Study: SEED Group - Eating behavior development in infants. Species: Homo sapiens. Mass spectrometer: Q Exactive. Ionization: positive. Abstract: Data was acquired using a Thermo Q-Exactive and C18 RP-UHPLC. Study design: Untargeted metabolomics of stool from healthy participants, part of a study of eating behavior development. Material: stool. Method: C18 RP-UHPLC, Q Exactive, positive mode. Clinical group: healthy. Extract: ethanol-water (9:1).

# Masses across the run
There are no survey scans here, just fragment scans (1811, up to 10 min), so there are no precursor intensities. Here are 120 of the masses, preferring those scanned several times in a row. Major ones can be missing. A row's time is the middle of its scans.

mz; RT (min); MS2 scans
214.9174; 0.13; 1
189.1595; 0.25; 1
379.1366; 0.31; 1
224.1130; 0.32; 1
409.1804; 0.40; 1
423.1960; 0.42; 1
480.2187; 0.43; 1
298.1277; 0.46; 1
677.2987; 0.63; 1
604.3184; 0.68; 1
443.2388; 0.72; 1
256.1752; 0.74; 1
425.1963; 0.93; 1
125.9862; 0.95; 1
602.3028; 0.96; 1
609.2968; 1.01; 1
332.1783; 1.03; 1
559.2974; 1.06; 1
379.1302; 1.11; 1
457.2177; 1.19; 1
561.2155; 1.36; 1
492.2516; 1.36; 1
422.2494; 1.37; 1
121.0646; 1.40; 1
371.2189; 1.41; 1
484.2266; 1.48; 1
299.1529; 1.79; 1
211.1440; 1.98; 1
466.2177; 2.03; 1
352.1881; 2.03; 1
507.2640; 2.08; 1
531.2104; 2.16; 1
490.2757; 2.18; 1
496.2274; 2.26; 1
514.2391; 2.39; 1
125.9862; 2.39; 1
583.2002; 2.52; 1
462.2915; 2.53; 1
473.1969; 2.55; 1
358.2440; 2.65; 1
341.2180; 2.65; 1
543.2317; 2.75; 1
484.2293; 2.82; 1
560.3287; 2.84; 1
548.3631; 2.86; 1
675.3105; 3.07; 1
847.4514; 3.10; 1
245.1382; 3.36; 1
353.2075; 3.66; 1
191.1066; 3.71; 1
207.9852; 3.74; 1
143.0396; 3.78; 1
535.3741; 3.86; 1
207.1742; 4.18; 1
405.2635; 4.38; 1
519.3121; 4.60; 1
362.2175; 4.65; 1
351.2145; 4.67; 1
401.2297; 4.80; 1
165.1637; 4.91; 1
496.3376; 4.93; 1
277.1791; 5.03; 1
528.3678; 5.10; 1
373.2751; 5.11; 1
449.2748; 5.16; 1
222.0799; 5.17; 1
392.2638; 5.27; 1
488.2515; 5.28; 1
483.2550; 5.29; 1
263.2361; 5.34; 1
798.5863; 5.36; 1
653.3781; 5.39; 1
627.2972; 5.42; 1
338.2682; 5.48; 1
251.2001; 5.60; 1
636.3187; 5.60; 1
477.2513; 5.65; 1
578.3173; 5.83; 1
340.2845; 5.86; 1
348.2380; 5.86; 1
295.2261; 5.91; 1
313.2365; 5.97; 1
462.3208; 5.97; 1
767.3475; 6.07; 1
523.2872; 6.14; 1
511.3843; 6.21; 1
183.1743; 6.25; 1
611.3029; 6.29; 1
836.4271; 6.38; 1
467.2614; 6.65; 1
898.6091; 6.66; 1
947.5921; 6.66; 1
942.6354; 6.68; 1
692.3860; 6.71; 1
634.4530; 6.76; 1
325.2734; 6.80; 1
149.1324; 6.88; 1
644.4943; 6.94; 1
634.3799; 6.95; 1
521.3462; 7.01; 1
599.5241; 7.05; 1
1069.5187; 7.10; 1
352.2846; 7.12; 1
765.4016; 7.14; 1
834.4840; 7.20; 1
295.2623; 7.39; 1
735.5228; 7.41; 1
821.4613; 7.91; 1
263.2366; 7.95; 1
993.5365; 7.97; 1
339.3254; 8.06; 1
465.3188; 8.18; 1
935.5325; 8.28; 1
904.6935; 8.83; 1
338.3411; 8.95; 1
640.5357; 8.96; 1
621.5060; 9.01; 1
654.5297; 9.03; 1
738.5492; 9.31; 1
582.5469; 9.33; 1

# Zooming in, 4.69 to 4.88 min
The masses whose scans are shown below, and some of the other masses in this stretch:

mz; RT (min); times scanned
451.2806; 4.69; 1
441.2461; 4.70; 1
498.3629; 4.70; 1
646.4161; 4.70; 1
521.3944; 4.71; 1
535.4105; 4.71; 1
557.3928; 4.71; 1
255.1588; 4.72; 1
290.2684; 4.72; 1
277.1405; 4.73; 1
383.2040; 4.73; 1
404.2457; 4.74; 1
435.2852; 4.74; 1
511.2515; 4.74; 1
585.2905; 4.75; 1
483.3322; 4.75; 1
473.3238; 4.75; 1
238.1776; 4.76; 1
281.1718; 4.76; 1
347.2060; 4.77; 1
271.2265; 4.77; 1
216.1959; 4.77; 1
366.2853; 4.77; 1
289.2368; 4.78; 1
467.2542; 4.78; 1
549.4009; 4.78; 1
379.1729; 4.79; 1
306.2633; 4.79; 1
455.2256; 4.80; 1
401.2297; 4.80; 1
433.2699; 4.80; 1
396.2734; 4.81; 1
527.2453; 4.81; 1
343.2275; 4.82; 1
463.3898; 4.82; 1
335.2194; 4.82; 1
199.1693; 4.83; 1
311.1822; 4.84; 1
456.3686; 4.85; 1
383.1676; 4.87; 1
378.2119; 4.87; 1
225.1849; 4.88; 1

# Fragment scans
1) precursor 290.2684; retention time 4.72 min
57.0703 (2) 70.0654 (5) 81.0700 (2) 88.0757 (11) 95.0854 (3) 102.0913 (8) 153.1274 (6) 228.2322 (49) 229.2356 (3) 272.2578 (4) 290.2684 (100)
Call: [M+H]+ of C16H35NO3; probably 2-[decyl-[2-(2-hydroxyethoxy)ethyl]amino]ethanol, CCCCCCCCCCN(CCO)CCOCCO or a near isomer. Class: Organonitrogen compounds.
Annotated peaks: 57.0703 C4H9+ | 70.0654 C4H8N+ | 81.0700 C6H9+ | 88.0757 C4H10NO+ | 95.0854 C7H11+ | 102.0913 C5H12NO+ (C11H24O2 lost) | 153.1274 C10H17O+ | 228.2322 C14H30NO+ (C2H6O2 lost) | 272.2578 C16H34NO2+ (H2O lost) | 290.2684 C16H36NO3+ precursor

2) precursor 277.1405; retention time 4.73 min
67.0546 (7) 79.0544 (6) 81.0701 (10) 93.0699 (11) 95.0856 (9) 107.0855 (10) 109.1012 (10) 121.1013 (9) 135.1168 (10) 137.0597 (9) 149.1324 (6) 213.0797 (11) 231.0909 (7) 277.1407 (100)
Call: Fragments with one fitting formula: 149.1324 C11H17+, 135.1168 C10H15+, 109.1012 C8H13+, 107.0855 C8H11+, 95.0856 C7H11+, 93.0699 C7H9+, 81.0701 C6H9+, 79.0544 C6H7+, 67.0546 C5H7+.

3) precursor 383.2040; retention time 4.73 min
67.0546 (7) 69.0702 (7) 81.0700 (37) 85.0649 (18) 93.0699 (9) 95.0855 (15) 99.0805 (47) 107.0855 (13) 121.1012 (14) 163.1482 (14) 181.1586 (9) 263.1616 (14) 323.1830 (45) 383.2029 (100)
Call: Mass differences fit C2H4O2 to 323.1830. Fragments with one fitting formula: 163.1482 C12H19+, 107.0855 C8H11+, 99.0805 C6H11O+, 95.0855 C7H11+, 93.0699 C7H9+, 85.0649 C5H9O+, 81.0700 C6H9+, 69.0702 C5H9+, 67.0546 C5H7+.

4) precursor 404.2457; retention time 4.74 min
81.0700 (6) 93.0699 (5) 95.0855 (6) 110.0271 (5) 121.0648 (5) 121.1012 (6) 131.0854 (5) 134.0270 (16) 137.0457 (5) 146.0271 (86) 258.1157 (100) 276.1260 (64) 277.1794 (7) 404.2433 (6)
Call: Formula candidates: C20H38NO5S+, score 0.80. Top candidate: [M+H]+ of C20H37NO5S. If C20H38NO5S+: assigned ions: 277.1794 C17H25O3+, 276.1260 C12H22NO4S+, 258.1157 C12H20NO3S+, 146.0271 C5H8NO2S+, 134.0270 C4H8NO2S+, 131.0854 C10H11+, 121.0648 C8H9O+, 110.0271 C2H8NO2S+, 95.0855 C7H11+, 93.0699 C7H9+, 81.0700 C6H9+.

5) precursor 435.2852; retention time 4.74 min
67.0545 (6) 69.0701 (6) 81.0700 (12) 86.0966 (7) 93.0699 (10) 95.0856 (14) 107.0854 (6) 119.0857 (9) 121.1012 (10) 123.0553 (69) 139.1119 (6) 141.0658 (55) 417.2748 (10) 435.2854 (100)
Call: Ion formula probably C24H39N2O5+.
Annotated peaks: 67.0545 C5H7+ | 69.0701 C5H9+ | 81.0700 C6H9+ | 86.0966 C5H12N+ | 93.0699 C7H9+ | 95.0856 C7H11+ | 107.0854 C8H11+ | 119.0857 C9H11+ | 123.0553 C6H7N2O+ | 139.1119 C9H15O+ | 141.0658 C6H9N2O2+ | 417.2748 C24H37N2O4+ (H2O lost) | 435.2854 C24H39N2O5+ precursor

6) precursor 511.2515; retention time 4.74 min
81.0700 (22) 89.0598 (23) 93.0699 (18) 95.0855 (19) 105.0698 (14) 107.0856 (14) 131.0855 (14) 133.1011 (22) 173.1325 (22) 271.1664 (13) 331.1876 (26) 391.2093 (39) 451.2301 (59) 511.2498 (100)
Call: Mass differences fit C2H4O2 to 451.2301, C6H12O6 to 331.1876. Fragments with one fitting formula: 173.1325 C13H17+, 133.1011 C10H13+, 131.0855 C10H11+, 107.0856 C8H11+, 105.0698 C8H9+, 95.0855 C7H11+, 93.0699 C7H9+, 89.0598 C4H9O2+, 81.0700 C6H9+. Possible markers: 89.0598 (polyethylene glycol unit). Formula candidates: C21H39N2O12+, score 0.11.

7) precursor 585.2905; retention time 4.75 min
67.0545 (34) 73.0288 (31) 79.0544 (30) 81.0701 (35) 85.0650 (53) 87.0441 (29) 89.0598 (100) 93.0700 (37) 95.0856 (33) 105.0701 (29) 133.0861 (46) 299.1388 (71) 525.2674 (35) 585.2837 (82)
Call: Fragments with one fitting formula: 133.0861 C6H13O3+, 105.0701 C8H9+, 95.0856 C7H11+, 93.0700 C7H9+, 89.0598 C4H9O2+, 87.0441 C4H7O2+, 85.0650 C5H9O+, 81.0701 C6H9+, 79.0544 C6H7+, 73.0288 C3H5O2+, 67.0545 C5H7+. Possible markers: 133.0861 (polyethylene glycol unit), 89.0598 (polyethylene glycol unit).

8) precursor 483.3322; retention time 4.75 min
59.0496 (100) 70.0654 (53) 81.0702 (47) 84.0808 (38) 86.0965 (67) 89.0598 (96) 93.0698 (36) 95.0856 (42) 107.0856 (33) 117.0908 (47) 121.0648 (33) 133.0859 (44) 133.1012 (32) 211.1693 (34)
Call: Fragments with one fitting formula: 133.1012 C10H13+, 133.0859 C6H13O3+, 121.0648 C8H9O+, 107.0856 C8H11+, 95.0856 C7H11+, 93.0698 C7H9+, 89.0598 C4H9O2+, 86.0965 C5H12N+, 84.0808 C5H10N+, 81.0702 C6H9+, 70.0654 C4H8N+, 59.0496 C3H7O+. Possible markers: 133.0859 (polyethylene glycol unit), 89.0598 (polyethylene glycol unit), 86.0965 (leucine or isoleucine immonium).

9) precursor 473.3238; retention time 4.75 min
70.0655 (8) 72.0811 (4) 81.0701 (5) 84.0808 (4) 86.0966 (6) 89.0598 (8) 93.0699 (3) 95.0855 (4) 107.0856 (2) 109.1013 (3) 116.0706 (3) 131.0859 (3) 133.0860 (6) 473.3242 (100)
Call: Fragments with one fitting formula: 133.0860 C6H13O3+, 131.0859 C10H11+, 116.0706 C5H10NO2+, 109.1013 C8H13+, 107.0856 C8H11+, 95.0855 C7H11+, 93.0699 C7H9+, 89.0598 C4H9O2+, 86.0966 C5H12N+, 84.0808 C5H10N+, 81.0701 C6H9+, 72.0811 C4H10N+, 70.0655 C4H8N+. Possible markers: 133.0860 (polyethylene glycol unit), 89.0598 (polyethylene glycol unit), 86.0966 (leucine or isoleucine immonium). Formula candidates: C24H45N2O7+, score 0.08.

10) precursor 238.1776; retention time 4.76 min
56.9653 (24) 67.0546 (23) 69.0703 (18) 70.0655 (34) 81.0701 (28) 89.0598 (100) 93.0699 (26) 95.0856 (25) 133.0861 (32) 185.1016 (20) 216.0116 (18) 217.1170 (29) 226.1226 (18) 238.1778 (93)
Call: Ion formula probably C12H25NNaO2+. This ion alone may not settle the call.
Annotated peaks: 67.0546 C5H7+ | 69.0703 C5H9+ (C7H16NNaO2 lost) | 70.0655 C4H8N+ (C8H17NaO2 lost) | 81.0701 C6H9+ | 93.0699 C7H9+ | 95.0856 C7H11+ | 238.1778 C12H25NNaO2+ precursor

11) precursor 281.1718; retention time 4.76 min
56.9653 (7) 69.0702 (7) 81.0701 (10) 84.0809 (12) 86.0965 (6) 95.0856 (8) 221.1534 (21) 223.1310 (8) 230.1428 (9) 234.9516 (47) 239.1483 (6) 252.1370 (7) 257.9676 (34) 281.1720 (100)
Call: Fragments with one fitting formula: 95.0856 C7H11+, 86.0965 C5H12N+, 84.0809 C5H10N+, 81.0701 C6H9+, 69.0702 C5H9+. Possible markers: 84.0809 (lysine or pipecolate immonium).

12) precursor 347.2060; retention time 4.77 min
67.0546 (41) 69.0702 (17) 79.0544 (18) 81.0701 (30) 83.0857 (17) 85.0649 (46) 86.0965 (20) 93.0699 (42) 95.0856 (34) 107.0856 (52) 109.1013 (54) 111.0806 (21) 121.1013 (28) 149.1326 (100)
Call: Fragments with one fitting formula: 149.1326 C11H17+, 111.0806 C7H11O+, 109.1013 C8H13+, 107.0856 C8H11+, 95.0856 C7H11+, 93.0699 C7H9+, 86.0965 C5H12N+, 85.0649 C5H9O+, 83.0857 C6H11+, 81.0701 C6H9+, 79.0544 C6H7+, 69.0702 C5H9+, 67.0546 C5H7+. Possible markers: 86.0965 (leucine or isoleucine immonium).

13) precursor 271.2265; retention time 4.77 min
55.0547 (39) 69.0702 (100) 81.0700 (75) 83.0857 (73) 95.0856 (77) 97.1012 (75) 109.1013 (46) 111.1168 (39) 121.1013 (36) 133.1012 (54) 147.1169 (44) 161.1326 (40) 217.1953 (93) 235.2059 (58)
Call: Mass differences fit 2 H2O to 235.2059, 3 H2O to 217.1953. Fragments with one fitting formula: 111.1168 C8H15+, 109.1013 C8H13+, 97.1012 C7H13+, 95.0856 C7H11+, 83.0857 C6H11+, 81.0700 C6H9+, 69.0702 C5H9+, 55.0547 C4H7+.

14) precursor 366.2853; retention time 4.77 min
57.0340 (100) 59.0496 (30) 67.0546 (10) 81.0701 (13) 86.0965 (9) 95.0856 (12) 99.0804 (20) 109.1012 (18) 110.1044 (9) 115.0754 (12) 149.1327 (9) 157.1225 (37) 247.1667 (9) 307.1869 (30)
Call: Likely formula C18H36O6 ([M+NH4]+, ion C18H40NO6+).
Annotated peaks: 57.0340 C3H5O+ | 59.0496 C3H7O+ | 67.0546 C5H7+ | 81.0701 C6H9+ | 95.0856 C7H11+ | 99.0804 C6H11O+ | 109.1012 C8H13+ | 115.0754 C6H11O2+ | 149.1327 C11H17+ | 157.1225 C9H17O2+
Chance of each structure for C18H36O6 [M+NH4]+: 1,5,9,13,17,21-hexaoxacyclotetracosane, C1COCCCOCCCOCCCOCCCOCCCOC1 0.08 | CC1COC(C)COC(C)COC(C)COC(C)COC(C)CO1 0.06 | C=CCOCC(C)OCC(C)OCC(C)OCC(C)OCC(C)O 0.04 | none of these 0.82

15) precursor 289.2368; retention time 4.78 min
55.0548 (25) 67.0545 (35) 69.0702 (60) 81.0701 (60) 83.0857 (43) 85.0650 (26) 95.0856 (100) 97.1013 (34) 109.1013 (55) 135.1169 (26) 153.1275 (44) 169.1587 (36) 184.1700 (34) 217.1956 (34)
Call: Fragments with one fitting formula: 169.1587 C11H21O+, 97.1013 C7H13+, 85.0650 C5H9O+, 83.0857 C6H11+, 81.0701 C6H9+, 69.0702 C5H9+, 67.0545 C5H7+, 55.0548 C4H7+.

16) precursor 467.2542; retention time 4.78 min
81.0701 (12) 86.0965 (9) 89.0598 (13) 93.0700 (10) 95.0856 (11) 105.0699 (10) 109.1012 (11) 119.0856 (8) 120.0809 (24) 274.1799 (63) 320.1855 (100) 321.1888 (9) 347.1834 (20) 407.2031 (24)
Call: The ion is C27H35N2O5+.
Annotated peaks: 81.0701 C6H9+ | 86.0965 C5H12N+ | 93.0700 C7H9+ | 95.0856 C7H11+ | 105.0699 C8H9+ | 109.1012 C8H13+ | 119.0856 C9H11+ | 120.0809 C8H10N+ | 274.1799 C17H24NO2+ (C10H11NO3 lost) | 320.1855 C18H26NO4+ (C9H9NO lost)

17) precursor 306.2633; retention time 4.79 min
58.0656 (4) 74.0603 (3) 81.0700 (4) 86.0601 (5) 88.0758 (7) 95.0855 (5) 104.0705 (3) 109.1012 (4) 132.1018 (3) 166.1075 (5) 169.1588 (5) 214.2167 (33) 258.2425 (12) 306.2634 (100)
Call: The ion is C16H36NO4+. This ion alone may not settle the call.
Annotated peaks: 81.0700 C6H9+ | 95.0855 C7H11+ | 109.1012 C8H13+ | 166.1075 C6H16NO4+ (C10H20 lost) | 214.2167 C13H28NO+ (C3H8O3 lost) | 258.2425 C15H32NO2+ (CH4O2 lost) | 306.2634 C16H36NO4+ precursor

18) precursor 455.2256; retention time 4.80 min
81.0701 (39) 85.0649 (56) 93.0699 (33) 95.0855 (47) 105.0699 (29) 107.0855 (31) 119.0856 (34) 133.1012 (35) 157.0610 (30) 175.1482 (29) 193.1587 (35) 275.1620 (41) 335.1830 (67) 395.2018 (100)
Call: Mass differences fit C6H12O6 to 275.1620. Fragments with one fitting formula: 157.0610 C6H9N2O3+, 133.1012 C10H13+, 119.0856 C9H11+, 107.0855 C8H11+, 105.0699 C8H9+, 95.0855 C7H11+, 93.0699 C7H9+, 85.0649 C5H9O+, 81.0701 C6H9+.

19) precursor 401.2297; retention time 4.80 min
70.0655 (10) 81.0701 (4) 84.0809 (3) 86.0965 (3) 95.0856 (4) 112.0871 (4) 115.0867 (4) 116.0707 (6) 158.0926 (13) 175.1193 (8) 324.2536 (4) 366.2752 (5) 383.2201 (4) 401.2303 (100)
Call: Mass differences fit H2O to 383.2201. Fragments with one fitting formula: 158.0926 C6H12N3O2+, 116.0707 C5H10NO2+, 115.0867 C5H11N2O+, 112.0871 C5H10N3+, 95.0856 C7H11+, 86.0965 C5H12N+, 84.0809 C5H10N+, 81.0701 C6H9+, 70.0655 C4H8N+. Possible markers: 86.0965 (leucine or isoleucine immonium), 84.0809 (lysine or pipecolate immonium), 70.0655 (proline immonium). Formula candidates: C20H29N6O3+, score 0.10.

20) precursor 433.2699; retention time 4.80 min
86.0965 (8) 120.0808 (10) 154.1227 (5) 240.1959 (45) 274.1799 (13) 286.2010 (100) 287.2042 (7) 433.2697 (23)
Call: The ion is C24H37N2O5+. Class: Carboxylic acids and derivatives.
Annotated peaks: 86.0965 C5H12N+ | 120.0808 C8H10N+ | 154.1227 C9H16NO+ | 240.1959 C14H26NO2+ (C10H11NO3 lost) | 274.1799 C17H24NO2+ (C7H13NO3 lost) | 286.2010 C15H28NO4+ (C9H9NO lost) | 433.2697 C24H37N2O5+ precursor

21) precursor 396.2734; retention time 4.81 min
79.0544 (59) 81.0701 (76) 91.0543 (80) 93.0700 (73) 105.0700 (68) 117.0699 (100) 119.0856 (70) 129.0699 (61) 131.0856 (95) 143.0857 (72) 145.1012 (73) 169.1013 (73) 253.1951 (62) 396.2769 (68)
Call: Formula candidates: C22H38NO5+, score 0.89. If C22H38NO5+: peaks explained: 253.1951 C19H25+, 169.1013 C13H13+, 145.1012 C11H13+, 143.0857 C11H11+, 131.0856 C10H11+, 129.0699 C10H9+, 119.0856 C9H11+, 117.0699 C9H9+, 105.0700 C8H9+, 93.0700 C7H9+, 91.0543 C7H7+, 81.0701 C6H9+, 79.0544 C6H7+.

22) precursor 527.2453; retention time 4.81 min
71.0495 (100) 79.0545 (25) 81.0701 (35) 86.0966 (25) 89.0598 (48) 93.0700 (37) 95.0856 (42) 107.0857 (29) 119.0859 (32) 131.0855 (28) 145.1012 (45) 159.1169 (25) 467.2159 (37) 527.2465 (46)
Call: Fragments with one fitting formula: 159.1169 C12H15+, 145.1012 C11H13+, 131.0855 C10H11+, 119.0859 C9H11+, 107.0857 C8H11+, 95.0856 C7H11+, 93.0700 C7H9+, 89.0598 C4H9O2+, 86.0966 C5H12N+, 81.0701 C6H9+, 79.0545 C6H7+, 71.0495 C4H7O+. Possible markers: 89.0598 (polyethylene glycol unit), 86.0966 (leucine or isoleucine immonium).

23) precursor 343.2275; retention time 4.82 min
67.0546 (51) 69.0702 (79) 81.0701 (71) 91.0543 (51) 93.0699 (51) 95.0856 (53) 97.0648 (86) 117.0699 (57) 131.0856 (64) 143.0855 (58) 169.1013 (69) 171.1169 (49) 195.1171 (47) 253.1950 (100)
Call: The ion is C22H31O3+.
Annotated peaks: 67.0546 C5H7+ | 69.0702 C5H9+ | 81.0701 C6H9+ | 91.0543 C7H7+ | 93.0699 C7H9+ | 95.0856 C7H11+ | 97.0648 C6H9O+ | 117.0699 C9H9+ | 131.0856 C10H11+ | 143.0855 C11H11+ | 169.1013 C13H13+ (C9H18O3 lost) | 171.1169 C13H15+ (C9H16O3 lost) | 195.1171 C15H15+ (C7H16O3 lost) | 253.1950 C19H25+ (C3H6O3 lost)
Chance of each structure for C22H32O4 [M+H-H2O]+: Iloprost, CC#CCC(C)C(O)C=CC1C(O)CC2CC(=CCCCC(=O)O)CC21 0.08 | none of these 0.92

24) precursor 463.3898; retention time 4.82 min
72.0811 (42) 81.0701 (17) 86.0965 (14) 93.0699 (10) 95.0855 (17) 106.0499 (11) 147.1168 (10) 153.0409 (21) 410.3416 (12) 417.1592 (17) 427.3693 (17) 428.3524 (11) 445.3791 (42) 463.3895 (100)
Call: Likely formula C28H50N2O3 ([M+H]+, ion C28H51N2O3+).
Annotated peaks: 72.0811 C4H10N+ | 81.0701 C6H9+ | 86.0965 C5H12N+ | 93.0699 C7H9+ | 95.0855 C7H11+ | 106.0499 C3H8NO3+ | 147.1168 C11H15+ | 410.3416 C28H44NO+ (2 H2O + NH3 lost) | 427.3693 C28H47N2O+ (2 H2O lost) | 428.3524 C28H46NO2+ (H2O + NH3 lost) | 445.3791 C28H49N2O2+ (H2O lost) | 463.3895 C28H51N2O3+ precursor
Chance of each structure for C28H50N2O3 [M+H]+: CC(CCC(=O)NCCCCN)C1CCC2C3CC(O)C4CC(O)CCC4(C)C3CCC12C (in silico) 0.18 | CCC1C(O)C2C3CCC(C(C)CCC(=O)NCCN)C3(C)CCC2C2(C)CCC(O)CC12 0.06 | none of these 0.76

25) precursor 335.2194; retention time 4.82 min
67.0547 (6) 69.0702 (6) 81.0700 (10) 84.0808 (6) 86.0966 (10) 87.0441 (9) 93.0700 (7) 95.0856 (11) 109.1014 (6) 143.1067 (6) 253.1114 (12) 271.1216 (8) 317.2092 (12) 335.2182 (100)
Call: Mass differences fit H2O to 317.2092. Fragments with one fitting formula: 143.1067 C8H15O2+, 109.1014 C8H13+, 95.0856 C7H11+, 93.0700 C7H9+, 87.0441 C4H7O2+, 86.0966 C5H12N+, 84.0808 C5H10N+, 81.0700 C6H9+, 69.0702 C5H9+, 67.0547 C5H7+. Possible markers: 86.0966 (leucine or isoleucine immonium), 84.0808 (lysine or pipecolate immonium).

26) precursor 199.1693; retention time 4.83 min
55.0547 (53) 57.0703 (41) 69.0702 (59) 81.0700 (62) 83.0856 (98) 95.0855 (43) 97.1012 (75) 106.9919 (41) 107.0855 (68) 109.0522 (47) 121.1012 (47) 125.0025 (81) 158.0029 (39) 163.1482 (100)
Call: The ion is C12H23O2+. May be an in-source fragment.
Annotated peaks: 55.0547 C4H7+ (C8H16O2 lost) | 57.0703 C4H9+ (C8H14O2 lost) | 69.0702 C5H9+ (C7H14O2 lost) | 81.0700 C6H9+ (C6H14O2 lost) | 83.0856 C6H11+ (C6H12O2 lost) | 95.0855 C7H11+ (C5H12O2 lost) | 97.1012 C7H13+ (C5H10O2 lost) | 107.0855 C8H11+ | 163.1482 C12H19+ (2 H2O lost)

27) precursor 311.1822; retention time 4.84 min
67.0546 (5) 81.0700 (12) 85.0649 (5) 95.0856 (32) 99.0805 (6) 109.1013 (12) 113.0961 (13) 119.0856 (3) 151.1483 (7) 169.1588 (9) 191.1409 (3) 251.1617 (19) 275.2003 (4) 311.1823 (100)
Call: Likely formula C15H28O5 ([M+Na]+, ion C15H28NaO5+). A better scan would help confirm this.
Annotated peaks: 67.0546 C5H7+ | 81.0700 C6H9+ | 85.0649 C5H9O+ | 95.0856 C7H11+ | 99.0805 C6H11O+ | 109.1013 C8H13+ | 113.0961 C7H13O+ (C8H15NaO4 lost) | 119.0856 C9H11+ | 151.1483 C11H19+ (C4H9NaO5 lost) | 169.1588 C11H21O+ (C4H7NaO4 lost) | 191.1409 C11H20NaO+ (C4H8O4 lost) | 251.1617 C13H24NaO3+ (C2H4O2 lost) | 311.1823 C15H28NaO5+ precursor

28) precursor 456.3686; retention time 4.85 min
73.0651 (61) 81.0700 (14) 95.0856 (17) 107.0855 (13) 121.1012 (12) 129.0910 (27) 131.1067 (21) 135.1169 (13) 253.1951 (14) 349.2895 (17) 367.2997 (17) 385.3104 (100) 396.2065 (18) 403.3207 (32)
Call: Likely formula C26H46O5 ([M+NH4]+, ion C26H50NO5+). Class: Steroids and steroid derivatives.
Annotated peaks: 73.0651 C4H9O+ | 81.0700 C6H9+ | 95.0856 C7H11+ | 107.0855 C8H11+ | 129.0910 C7H13O2+ | 131.1067 C7H15O2+ | 135.1169 C10H15+ | 367.2997 C26H39O+ | 385.3104 C26H41O2+ | 403.3207 C26H43O3+ (2 H2O + NH3 lost)
Chance of each structure for C26H46O5 [M+NH4]+: CC(O)C(O)CCC(C)C1CCC2C3C(O)CC4CC(O)CCC4(C)C3CC(O)C12C 0.12 | CC(CCC(O)C(O)CO)C1CCC2C3C(O)CC4CC(O)CCC4(C)C3CCC12C (in silico) 0.05 | CC(CCC(O)CCO)C1CCC2C3C(O)CC4CC(O)CCC4(C)C3CC(O)C12C 0.04 | none of these 0.79

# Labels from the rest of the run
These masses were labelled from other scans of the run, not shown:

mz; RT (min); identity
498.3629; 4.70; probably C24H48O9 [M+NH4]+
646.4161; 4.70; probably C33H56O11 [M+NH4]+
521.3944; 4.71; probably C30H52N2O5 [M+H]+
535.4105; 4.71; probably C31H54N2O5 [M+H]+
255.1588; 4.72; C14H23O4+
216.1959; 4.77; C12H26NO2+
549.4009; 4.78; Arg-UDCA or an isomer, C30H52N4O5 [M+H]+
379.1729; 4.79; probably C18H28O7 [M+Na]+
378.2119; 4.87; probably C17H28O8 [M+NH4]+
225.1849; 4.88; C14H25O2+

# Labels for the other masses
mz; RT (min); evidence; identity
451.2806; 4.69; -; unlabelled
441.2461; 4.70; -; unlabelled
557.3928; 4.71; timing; probably [M+Na]+ of the molecule that gives 535.4105 (C31H54N2O5)
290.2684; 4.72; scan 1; likely 2-[decyl-[2-(2-hydroxyethoxy)ethyl]amino]ethanol or an isomer, C16H35NO3 [M+H]+, usually a lab contaminant
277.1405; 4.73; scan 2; unlabelled
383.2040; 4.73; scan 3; unlabelled
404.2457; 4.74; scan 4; unlabelled
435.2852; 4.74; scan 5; tentatively C24H39N2O5+
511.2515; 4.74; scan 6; unlabelled
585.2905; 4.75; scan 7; unlabelled
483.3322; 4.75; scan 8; unlabelled
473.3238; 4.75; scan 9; unlabelled
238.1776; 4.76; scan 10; tentatively C12H25NNaO2+
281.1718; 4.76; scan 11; unlabelled
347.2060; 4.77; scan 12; unlabelled
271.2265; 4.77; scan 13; unlabelled
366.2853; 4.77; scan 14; probably C18H36O6 [M+NH4]+
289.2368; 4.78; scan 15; unlabelled
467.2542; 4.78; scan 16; C27H35N2O5+
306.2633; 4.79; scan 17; probably C16H36NO4+
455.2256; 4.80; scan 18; unlabelled
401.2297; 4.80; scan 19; unlabelled
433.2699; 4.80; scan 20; C24H37N2O5+
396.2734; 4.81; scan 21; unlabelled
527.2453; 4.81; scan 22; unlabelled
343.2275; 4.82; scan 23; C22H31O3+
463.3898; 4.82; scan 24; probably C28H50N2O3 [M+H]+
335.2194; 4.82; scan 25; unlabelled
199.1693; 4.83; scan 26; C12H23O2+
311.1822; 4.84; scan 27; probably C15H28O5 [M+Na]+
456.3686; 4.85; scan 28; probably C26H46O5 [M+NH4]+
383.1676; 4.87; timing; probably [M+Na]+ of the molecule that gives 378.2119 (C17H28O8)

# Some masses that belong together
- At 4.71 min, 2 masses probably come from one molecule, C31H54N2O5: 535.4105 [M+H]+ and 557.3928 [M+Na]+.
- At 4.87 min, 2 masses probably come from one molecule, C17H28O8: 378.2119 [M+NH4]+ and 383.1676 [M+Na]+.